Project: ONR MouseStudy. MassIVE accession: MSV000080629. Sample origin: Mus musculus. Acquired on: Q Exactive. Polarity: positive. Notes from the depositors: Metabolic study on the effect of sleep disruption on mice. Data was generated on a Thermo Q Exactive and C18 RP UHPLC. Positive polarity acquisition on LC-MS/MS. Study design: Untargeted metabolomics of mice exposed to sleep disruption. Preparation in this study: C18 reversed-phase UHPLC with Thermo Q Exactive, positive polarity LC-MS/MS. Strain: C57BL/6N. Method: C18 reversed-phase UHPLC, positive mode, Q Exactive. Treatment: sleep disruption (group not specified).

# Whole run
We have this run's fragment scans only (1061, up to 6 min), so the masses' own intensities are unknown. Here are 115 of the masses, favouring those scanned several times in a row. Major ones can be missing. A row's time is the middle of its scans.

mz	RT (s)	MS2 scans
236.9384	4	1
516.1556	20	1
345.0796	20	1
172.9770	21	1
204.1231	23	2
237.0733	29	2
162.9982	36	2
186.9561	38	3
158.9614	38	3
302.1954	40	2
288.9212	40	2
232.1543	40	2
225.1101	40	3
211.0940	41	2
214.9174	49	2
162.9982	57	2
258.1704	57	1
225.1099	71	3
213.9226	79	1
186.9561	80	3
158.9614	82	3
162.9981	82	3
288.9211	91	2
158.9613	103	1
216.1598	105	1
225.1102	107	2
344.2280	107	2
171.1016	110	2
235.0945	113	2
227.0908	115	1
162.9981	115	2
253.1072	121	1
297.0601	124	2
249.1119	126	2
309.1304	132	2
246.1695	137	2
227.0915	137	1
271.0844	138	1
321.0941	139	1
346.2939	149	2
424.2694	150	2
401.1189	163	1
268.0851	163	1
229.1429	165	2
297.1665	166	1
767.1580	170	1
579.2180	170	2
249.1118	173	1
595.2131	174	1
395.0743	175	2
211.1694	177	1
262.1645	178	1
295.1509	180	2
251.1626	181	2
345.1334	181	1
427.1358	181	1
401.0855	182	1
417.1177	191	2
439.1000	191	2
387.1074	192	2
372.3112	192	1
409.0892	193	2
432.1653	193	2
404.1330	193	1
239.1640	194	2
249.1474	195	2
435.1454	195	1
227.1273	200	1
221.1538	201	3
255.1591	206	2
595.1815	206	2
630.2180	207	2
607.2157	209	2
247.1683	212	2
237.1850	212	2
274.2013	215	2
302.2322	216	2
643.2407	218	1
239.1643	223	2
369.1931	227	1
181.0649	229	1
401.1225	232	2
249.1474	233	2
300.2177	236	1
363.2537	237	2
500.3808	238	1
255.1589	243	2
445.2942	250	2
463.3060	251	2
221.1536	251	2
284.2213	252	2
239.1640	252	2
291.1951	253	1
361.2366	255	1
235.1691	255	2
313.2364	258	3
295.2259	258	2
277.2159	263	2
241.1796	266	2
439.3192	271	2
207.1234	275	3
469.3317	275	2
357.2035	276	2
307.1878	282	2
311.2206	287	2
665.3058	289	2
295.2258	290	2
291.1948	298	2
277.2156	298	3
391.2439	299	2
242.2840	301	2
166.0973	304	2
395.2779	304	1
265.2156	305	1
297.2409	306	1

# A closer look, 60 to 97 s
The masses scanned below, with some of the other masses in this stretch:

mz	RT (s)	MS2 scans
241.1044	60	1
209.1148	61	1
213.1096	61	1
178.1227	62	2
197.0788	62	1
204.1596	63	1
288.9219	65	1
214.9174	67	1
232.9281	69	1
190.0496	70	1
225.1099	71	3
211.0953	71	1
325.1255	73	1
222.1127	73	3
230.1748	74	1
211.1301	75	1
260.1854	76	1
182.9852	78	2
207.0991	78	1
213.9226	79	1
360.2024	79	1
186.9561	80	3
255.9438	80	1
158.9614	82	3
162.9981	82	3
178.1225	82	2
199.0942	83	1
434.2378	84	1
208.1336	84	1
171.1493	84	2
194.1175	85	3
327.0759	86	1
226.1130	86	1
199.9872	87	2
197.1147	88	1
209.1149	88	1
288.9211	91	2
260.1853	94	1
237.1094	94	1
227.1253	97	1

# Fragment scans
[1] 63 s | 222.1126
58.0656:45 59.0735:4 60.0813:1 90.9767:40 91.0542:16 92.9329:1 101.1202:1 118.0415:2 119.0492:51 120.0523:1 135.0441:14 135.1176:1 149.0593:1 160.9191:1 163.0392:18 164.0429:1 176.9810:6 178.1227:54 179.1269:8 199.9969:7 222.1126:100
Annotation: Composition C12H16NO3+; not identified further. Estimated probability 1.00.
Annotated peaks:
- 58.0656: C3H8N+ loss of C9H8O3
- 91.0542: C7H7+ loss of C5H9NO3
- 119.0492: C8H7O+ loss of C4H9NO2
- 135.0441: C8H7O2+ loss of C4H9NO
- 163.0392: C9H7O3+ loss of C3H9N
- 178.1227: C11H16NO+ loss of CO2
- 222.1126: C12H16NO3+ precursor
Chance of each structure for C12H16NO3 [M]+:
- 9% C[N+](C)(C)CC(=O)c1ccc(C(=O)O)cc1 (in silico)
- 7% C[N+](C)(C)C(C(=O)O)C(=O)c1ccccc1 (in silico)
- 84% none of these

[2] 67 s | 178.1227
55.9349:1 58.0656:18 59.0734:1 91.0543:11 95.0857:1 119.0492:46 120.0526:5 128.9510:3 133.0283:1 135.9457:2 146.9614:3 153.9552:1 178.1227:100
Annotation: Composition C11H16NO+; not identified further. Estimated probability 1.00.
Annotated peaks:
- 58.0656: C3H8N+ loss of C8H8O
- 91.0543: C7H7+ loss of C4H9NO
- 119.0492: C8H7O+ loss of C3H9N
- 178.1227: C11H16NO+ precursor
Chance of each structure for C11H16NO [M]+:
- 18% (3-formylphenyl)methyl-trimethylazanium, C[N+](C)(C)Cc1cccc(C=O)c1
- 18% (2-formylphenyl)methyl-trimethylazanium, C[N+](C)(C)Cc1ccccc1C=O
- 16% trimethyl(phenacyl)azanium, C[N+](C)(C)CC(=O)c1ccccc1
- 4% (4-formylphenyl)methyl-trimethylazanium, C[N+](C)(C)Cc1ccc(C=O)cc1
- 44% none of these

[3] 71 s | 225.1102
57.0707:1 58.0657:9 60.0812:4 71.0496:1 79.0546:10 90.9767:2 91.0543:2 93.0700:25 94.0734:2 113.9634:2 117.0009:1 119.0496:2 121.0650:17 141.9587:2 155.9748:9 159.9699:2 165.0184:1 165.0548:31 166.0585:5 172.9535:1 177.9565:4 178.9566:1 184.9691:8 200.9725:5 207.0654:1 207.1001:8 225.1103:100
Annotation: Tentative composition C10H18NaO4+. This scan alone may not settle the call.

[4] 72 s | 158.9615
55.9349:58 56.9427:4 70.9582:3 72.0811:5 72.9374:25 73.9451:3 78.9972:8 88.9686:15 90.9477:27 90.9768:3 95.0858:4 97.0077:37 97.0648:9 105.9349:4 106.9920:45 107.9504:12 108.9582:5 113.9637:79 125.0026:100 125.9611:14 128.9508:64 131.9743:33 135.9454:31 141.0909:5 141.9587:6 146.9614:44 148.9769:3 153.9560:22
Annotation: Reads as salt cluster ion. Estimated probability 0.80.

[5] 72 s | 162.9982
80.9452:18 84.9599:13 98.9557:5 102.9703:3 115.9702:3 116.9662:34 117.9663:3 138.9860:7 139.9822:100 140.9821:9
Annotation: Reads as inorganic or metal-containing ion. Estimated probability 0.80.

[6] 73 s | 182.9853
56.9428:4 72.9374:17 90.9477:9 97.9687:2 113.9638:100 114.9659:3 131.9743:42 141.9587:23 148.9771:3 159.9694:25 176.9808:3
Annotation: Reads as inorganic or metal-containing ion. Estimated probability 0.80.

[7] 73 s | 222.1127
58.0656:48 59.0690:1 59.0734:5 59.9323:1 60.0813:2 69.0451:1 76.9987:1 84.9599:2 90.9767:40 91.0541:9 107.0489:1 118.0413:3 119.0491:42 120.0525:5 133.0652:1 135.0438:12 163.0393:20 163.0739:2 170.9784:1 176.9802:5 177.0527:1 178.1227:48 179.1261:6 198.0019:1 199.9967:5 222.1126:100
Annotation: Composition C12H16NO3+; not identified further. Estimated probability 1.00.
Annotated peaks:
- 58.0656: C3H8N+ loss of C9H8O3
- 91.0541: C7H7+ loss of C5H9NO3
- 119.0491: C8H7O+ loss of C4H9NO2
- 135.0438: C8H7O2+ loss of C4H9NO
- 163.0393: C9H7O3+ loss of C3H9N
- 178.1227: C11H16NO+ loss of CO2
- 222.1126: C12H16NO3+ precursor
Chance of each structure for C12H16NO3 [M]+:
- 9% C[N+](C)(C)CC(=O)c1ccc(C(=O)O)cc1 (in silico)
- 7% C[N+](C)(C)C(C(=O)O)C(=O)c1ccccc1 (in silico)
- 84% none of these

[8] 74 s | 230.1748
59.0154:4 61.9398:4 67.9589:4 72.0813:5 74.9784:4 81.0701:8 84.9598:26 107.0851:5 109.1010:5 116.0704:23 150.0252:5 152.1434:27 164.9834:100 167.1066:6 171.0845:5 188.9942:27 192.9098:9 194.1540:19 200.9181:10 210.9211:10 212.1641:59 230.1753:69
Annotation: Ion C12H24NO3+, likely [M+H]+ of C12H23NO3; structure open.

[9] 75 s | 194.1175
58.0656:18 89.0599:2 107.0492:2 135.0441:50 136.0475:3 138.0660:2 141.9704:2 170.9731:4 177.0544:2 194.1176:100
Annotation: Tentatively (4-carboxyphenyl)methyl-trimethylazanium, C[N+](C)(C)Cc1ccc(C(=O)O)cc1 (C11H16NO2, [M]+). Estimated probability 0.56.
Annotated peaks:
- 58.0656: C3H8N+ loss of C8H8O2
- 107.0492: C7H7O+ loss of C4H9NO
- 135.0441: C8H7O2+ loss of C3H9N
- 194.1176: C11H16NO2+ precursor
Chance of each structure for C11H16NO2 [M]+:
- 56% (4-carboxyphenyl)methyl-trimethylazanium, C[N+](C)(C)Cc1ccc(C(=O)O)cc1
- 6% (3-carboxyphenyl)methyl-trimethylazanium, C[N+](C)(C)Cc1cccc(C(=O)O)c1
- 38% none of these

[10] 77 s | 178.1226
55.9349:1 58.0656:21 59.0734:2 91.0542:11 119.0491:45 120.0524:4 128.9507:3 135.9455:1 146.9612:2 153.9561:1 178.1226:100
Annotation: Composition C11H16NO+; not identified further. Estimated probability 1.00.
Annotated peaks:
- 58.0656: C3H8N+ loss of C8H8O
- 91.0542: C7H7+ loss of C4H9NO
- 119.0491: C8H7O+ loss of C3H9N
- 178.1226: C11H16NO+ precursor
Chance of each structure for C11H16NO [M]+:
- 18% (3-formylphenyl)methyl-trimethylazanium, C[N+](C)(C)Cc1cccc(C=O)c1
- 18% (2-formylphenyl)methyl-trimethylazanium, C[N+](C)(C)Cc1ccccc1C=O
- 16% trimethyl(phenacyl)azanium, C[N+](C)(C)CC(=O)c1ccccc1
- 4% (4-formylphenyl)methyl-trimethylazanium, C[N+](C)(C)Cc1ccc(C=O)cc1
- 44% none of these

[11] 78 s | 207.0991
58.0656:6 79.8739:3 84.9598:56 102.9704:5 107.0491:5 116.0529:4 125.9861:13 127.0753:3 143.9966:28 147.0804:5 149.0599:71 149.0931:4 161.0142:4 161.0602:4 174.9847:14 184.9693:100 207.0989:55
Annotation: Composition C10H16NaO3+; not identified further. Another ion of the same compound would help confirm this. Some main peaks are unassigned, so the spectrum may be mixed.

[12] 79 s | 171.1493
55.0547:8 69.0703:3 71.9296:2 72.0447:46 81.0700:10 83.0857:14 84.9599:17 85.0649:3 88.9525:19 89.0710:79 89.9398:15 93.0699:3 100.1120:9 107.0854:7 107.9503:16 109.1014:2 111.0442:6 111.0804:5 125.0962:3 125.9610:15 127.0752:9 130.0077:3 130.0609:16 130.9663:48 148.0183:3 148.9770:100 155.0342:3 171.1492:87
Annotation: Tentative composition C9H19N2O+. Some main peaks are unassigned, so the spectrum may be mixed.

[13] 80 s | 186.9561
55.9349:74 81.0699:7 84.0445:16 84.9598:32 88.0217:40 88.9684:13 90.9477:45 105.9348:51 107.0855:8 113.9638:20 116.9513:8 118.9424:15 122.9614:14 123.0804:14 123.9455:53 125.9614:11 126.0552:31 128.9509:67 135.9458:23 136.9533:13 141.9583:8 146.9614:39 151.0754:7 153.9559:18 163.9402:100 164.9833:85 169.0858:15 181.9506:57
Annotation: Reads as inorganic or metal-containing ion. Estimated probability 0.80.

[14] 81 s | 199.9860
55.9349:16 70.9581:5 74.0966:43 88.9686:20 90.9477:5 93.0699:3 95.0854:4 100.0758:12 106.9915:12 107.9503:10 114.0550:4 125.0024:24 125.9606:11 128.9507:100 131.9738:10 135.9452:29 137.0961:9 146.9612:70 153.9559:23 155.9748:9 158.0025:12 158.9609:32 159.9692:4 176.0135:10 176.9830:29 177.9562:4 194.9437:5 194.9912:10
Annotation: Reads as inorganic or metal-containing ion. Estimated probability 0.80.

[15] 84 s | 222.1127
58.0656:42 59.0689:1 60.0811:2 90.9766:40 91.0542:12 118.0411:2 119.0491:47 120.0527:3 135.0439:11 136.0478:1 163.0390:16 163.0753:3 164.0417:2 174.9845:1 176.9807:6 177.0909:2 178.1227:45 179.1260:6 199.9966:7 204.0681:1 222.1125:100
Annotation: Composition C12H16NO3+; not identified further. Estimated probability 1.00.
Annotated peaks:
- 58.0656: C3H8N+ loss of C9H8O3
- 60.0811: C3H10N+ loss of C9H6O3
- 91.0542: C7H7+ loss of C5H9NO3
- 119.0491: C8H7O+ loss of C4H9NO2
- 135.0439: C8H7O2+ loss of C4H9NO
- 163.0390: C9H7O3+ loss of C3H9N
- 163.0753: C10H11O2+ loss of C2H5NO
- 178.1227: C11H16NO+ loss of CO2
- 222.1125: C12H16NO3+ precursor
Chance of each structure for C12H16NO3 [M]+:
- 9% C[N+](C)(C)CC(=O)c1ccc(C(=O)O)cc1 (in silico)
- 7% C[N+](C)(C)C(C(=O)O)C(=O)c1ccccc1 (in silico)
- 84% none of these

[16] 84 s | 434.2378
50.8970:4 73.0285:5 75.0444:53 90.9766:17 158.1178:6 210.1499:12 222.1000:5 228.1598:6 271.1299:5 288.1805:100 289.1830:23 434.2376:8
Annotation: Neutral losses: C6H10O4 to 288.1805. Low-mass fragments fit 158.1178 C8H16NO2+, 75.0444 C3H7O2+, 73.0285 C3H5O2+.

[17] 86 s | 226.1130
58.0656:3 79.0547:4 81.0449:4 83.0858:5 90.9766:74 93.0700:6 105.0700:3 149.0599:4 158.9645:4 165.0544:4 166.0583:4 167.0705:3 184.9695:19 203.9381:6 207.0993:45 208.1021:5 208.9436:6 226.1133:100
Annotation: Low-mass fragments fit 81.0449 C4H5N2+, 79.0547 C6H7+.

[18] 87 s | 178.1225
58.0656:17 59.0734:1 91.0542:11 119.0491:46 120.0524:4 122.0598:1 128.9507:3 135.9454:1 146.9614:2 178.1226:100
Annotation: Composition C11H16NO+; not identified further. Estimated probability 1.00.
Annotated peaks:
- 58.0656: C3H8N+ loss of C8H8O
- 91.0542: C7H7+ loss of C4H9NO
- 119.0491: C8H7O+ loss of C3H9N
- 178.1226: C11H16NO+ precursor
Chance of each structure for C11H16NO [M]+:
- 18% (3-formylphenyl)methyl-trimethylazanium, C[N+](C)(C)Cc1cccc(C=O)c1
- 18% (2-formylphenyl)methyl-trimethylazanium, C[N+](C)(C)Cc1ccccc1C=O
- 16% trimethyl(phenacyl)azanium, C[N+](C)(C)CC(=O)c1ccccc1
- 4% (4-formylphenyl)methyl-trimethylazanium, C[N+](C)(C)Cc1ccc(C=O)cc1
- 44% none of these

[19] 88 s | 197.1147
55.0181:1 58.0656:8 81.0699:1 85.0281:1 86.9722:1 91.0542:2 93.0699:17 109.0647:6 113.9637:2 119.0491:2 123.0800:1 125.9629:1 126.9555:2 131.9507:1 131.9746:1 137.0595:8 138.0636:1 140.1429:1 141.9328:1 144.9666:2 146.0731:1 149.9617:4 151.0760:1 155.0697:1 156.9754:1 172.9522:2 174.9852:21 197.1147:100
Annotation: Low-mass fragments fit 58.0656 C3H8N+.

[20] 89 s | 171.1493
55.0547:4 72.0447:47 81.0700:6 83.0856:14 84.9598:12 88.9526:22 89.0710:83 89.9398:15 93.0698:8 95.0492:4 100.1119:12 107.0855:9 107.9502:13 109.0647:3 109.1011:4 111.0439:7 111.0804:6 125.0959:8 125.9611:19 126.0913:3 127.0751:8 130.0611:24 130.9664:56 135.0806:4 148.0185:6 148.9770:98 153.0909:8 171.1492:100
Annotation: Ion C9H19N2O+, likely [M+H]+ of C9H18N2O; structure open. Some main peaks are unassigned, so the spectrum may be mixed.

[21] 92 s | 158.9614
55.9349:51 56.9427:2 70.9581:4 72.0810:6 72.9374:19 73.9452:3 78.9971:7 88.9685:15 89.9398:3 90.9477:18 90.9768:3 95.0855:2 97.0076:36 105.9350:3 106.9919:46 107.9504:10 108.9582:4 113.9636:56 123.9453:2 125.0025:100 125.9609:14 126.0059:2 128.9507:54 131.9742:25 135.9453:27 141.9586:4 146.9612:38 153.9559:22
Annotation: Reads as salt cluster ion. Estimated probability 0.80.

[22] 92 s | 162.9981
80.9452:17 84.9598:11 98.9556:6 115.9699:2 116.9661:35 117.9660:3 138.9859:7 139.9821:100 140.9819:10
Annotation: Reads as inorganic or metal-containing ion. Estimated probability 0.80.

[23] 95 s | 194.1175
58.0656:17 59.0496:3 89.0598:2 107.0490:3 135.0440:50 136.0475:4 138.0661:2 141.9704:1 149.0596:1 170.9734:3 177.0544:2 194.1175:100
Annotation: Tentatively (4-carboxyphenyl)methyl-trimethylazanium, C[N+](C)(C)Cc1ccc(C(=O)O)cc1 (C11H16NO2, [M]+). Estimated probability 0.56.
Annotated peaks:
- 58.0656: C3H8N+ loss of C8H8O2
- 59.0496: C3H7O+ loss of C8H9NO
- 107.0490: C7H7O+ loss of C4H9NO
- 135.0440: C8H7O2+ loss of C3H9N
- 194.1175: C11H16NO2+ precursor
Chance of each structure for C11H16NO2 [M]+:
- 56% (4-carboxyphenyl)methyl-trimethylazanium, C[N+](C)(C)Cc1ccc(C(=O)O)cc1
- 6% (3-carboxyphenyl)methyl-trimethylazanium, C[N+](C)(C)Cc1cccc(C(=O)O)c1
- 38% none of these

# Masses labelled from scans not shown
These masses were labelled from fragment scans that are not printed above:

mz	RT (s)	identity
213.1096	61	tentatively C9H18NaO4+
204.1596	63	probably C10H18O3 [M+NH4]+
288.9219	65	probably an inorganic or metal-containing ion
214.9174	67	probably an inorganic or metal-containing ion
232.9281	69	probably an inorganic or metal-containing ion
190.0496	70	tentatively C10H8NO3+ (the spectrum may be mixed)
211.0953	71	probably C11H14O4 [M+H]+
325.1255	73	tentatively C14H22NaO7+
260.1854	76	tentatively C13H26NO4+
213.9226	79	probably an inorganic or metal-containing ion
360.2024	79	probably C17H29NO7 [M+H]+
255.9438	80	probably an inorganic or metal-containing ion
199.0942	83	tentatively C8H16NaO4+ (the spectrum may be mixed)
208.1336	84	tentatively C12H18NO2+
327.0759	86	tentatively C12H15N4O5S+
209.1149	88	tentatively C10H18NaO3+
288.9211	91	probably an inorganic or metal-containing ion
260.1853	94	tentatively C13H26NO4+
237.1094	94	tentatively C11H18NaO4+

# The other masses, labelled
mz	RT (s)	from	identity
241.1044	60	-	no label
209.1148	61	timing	probably [M+Na]+ of the molecule that gives 204.1596 (C10H18O3)
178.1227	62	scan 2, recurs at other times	C11H16NO+ (perhaps background, or a peak's tail)
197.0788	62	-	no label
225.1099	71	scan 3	tentatively C10H18NaO4+
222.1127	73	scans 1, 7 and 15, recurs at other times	C12H16NO3+ (perhaps background, or a peak's tail)
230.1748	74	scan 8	probably C12H23NO3 [M+H]+
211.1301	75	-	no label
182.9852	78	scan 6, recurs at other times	probably an inorganic or metal-containing ion (perhaps background, or a peak's tail)
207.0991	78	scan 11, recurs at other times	probably C10H16NaO3+ (the spectrum may be mixed) (perhaps background, or a peak's tail)
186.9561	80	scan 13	probably an inorganic or metal-containing ion
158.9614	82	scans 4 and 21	probably a salt cluster ion
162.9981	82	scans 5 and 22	probably an inorganic or metal-containing ion
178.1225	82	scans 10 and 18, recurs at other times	C11H16NO+ (perhaps background, or a peak's tail)
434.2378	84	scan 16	no label
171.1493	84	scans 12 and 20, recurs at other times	probably C9H18N2O [M+H]+ (the spectrum may be mixed) (perhaps background, or a peak's tail)
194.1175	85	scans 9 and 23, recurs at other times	tentatively (4-carboxyphenyl)methyl-trimethylazanium, C11H16NO2 [M]+, usually a lab contaminant (perhaps background, or a peak's tail)
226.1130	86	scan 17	no label
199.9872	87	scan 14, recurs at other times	probably an inorganic or metal-containing ion (perhaps background, or a peak's tail)
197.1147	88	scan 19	no label
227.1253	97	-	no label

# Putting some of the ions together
- At 63 s, 2 masses probably come from one molecule, C10H18O3: 204.1596 [M+NH4]+ and 209.1148 [M+Na]+.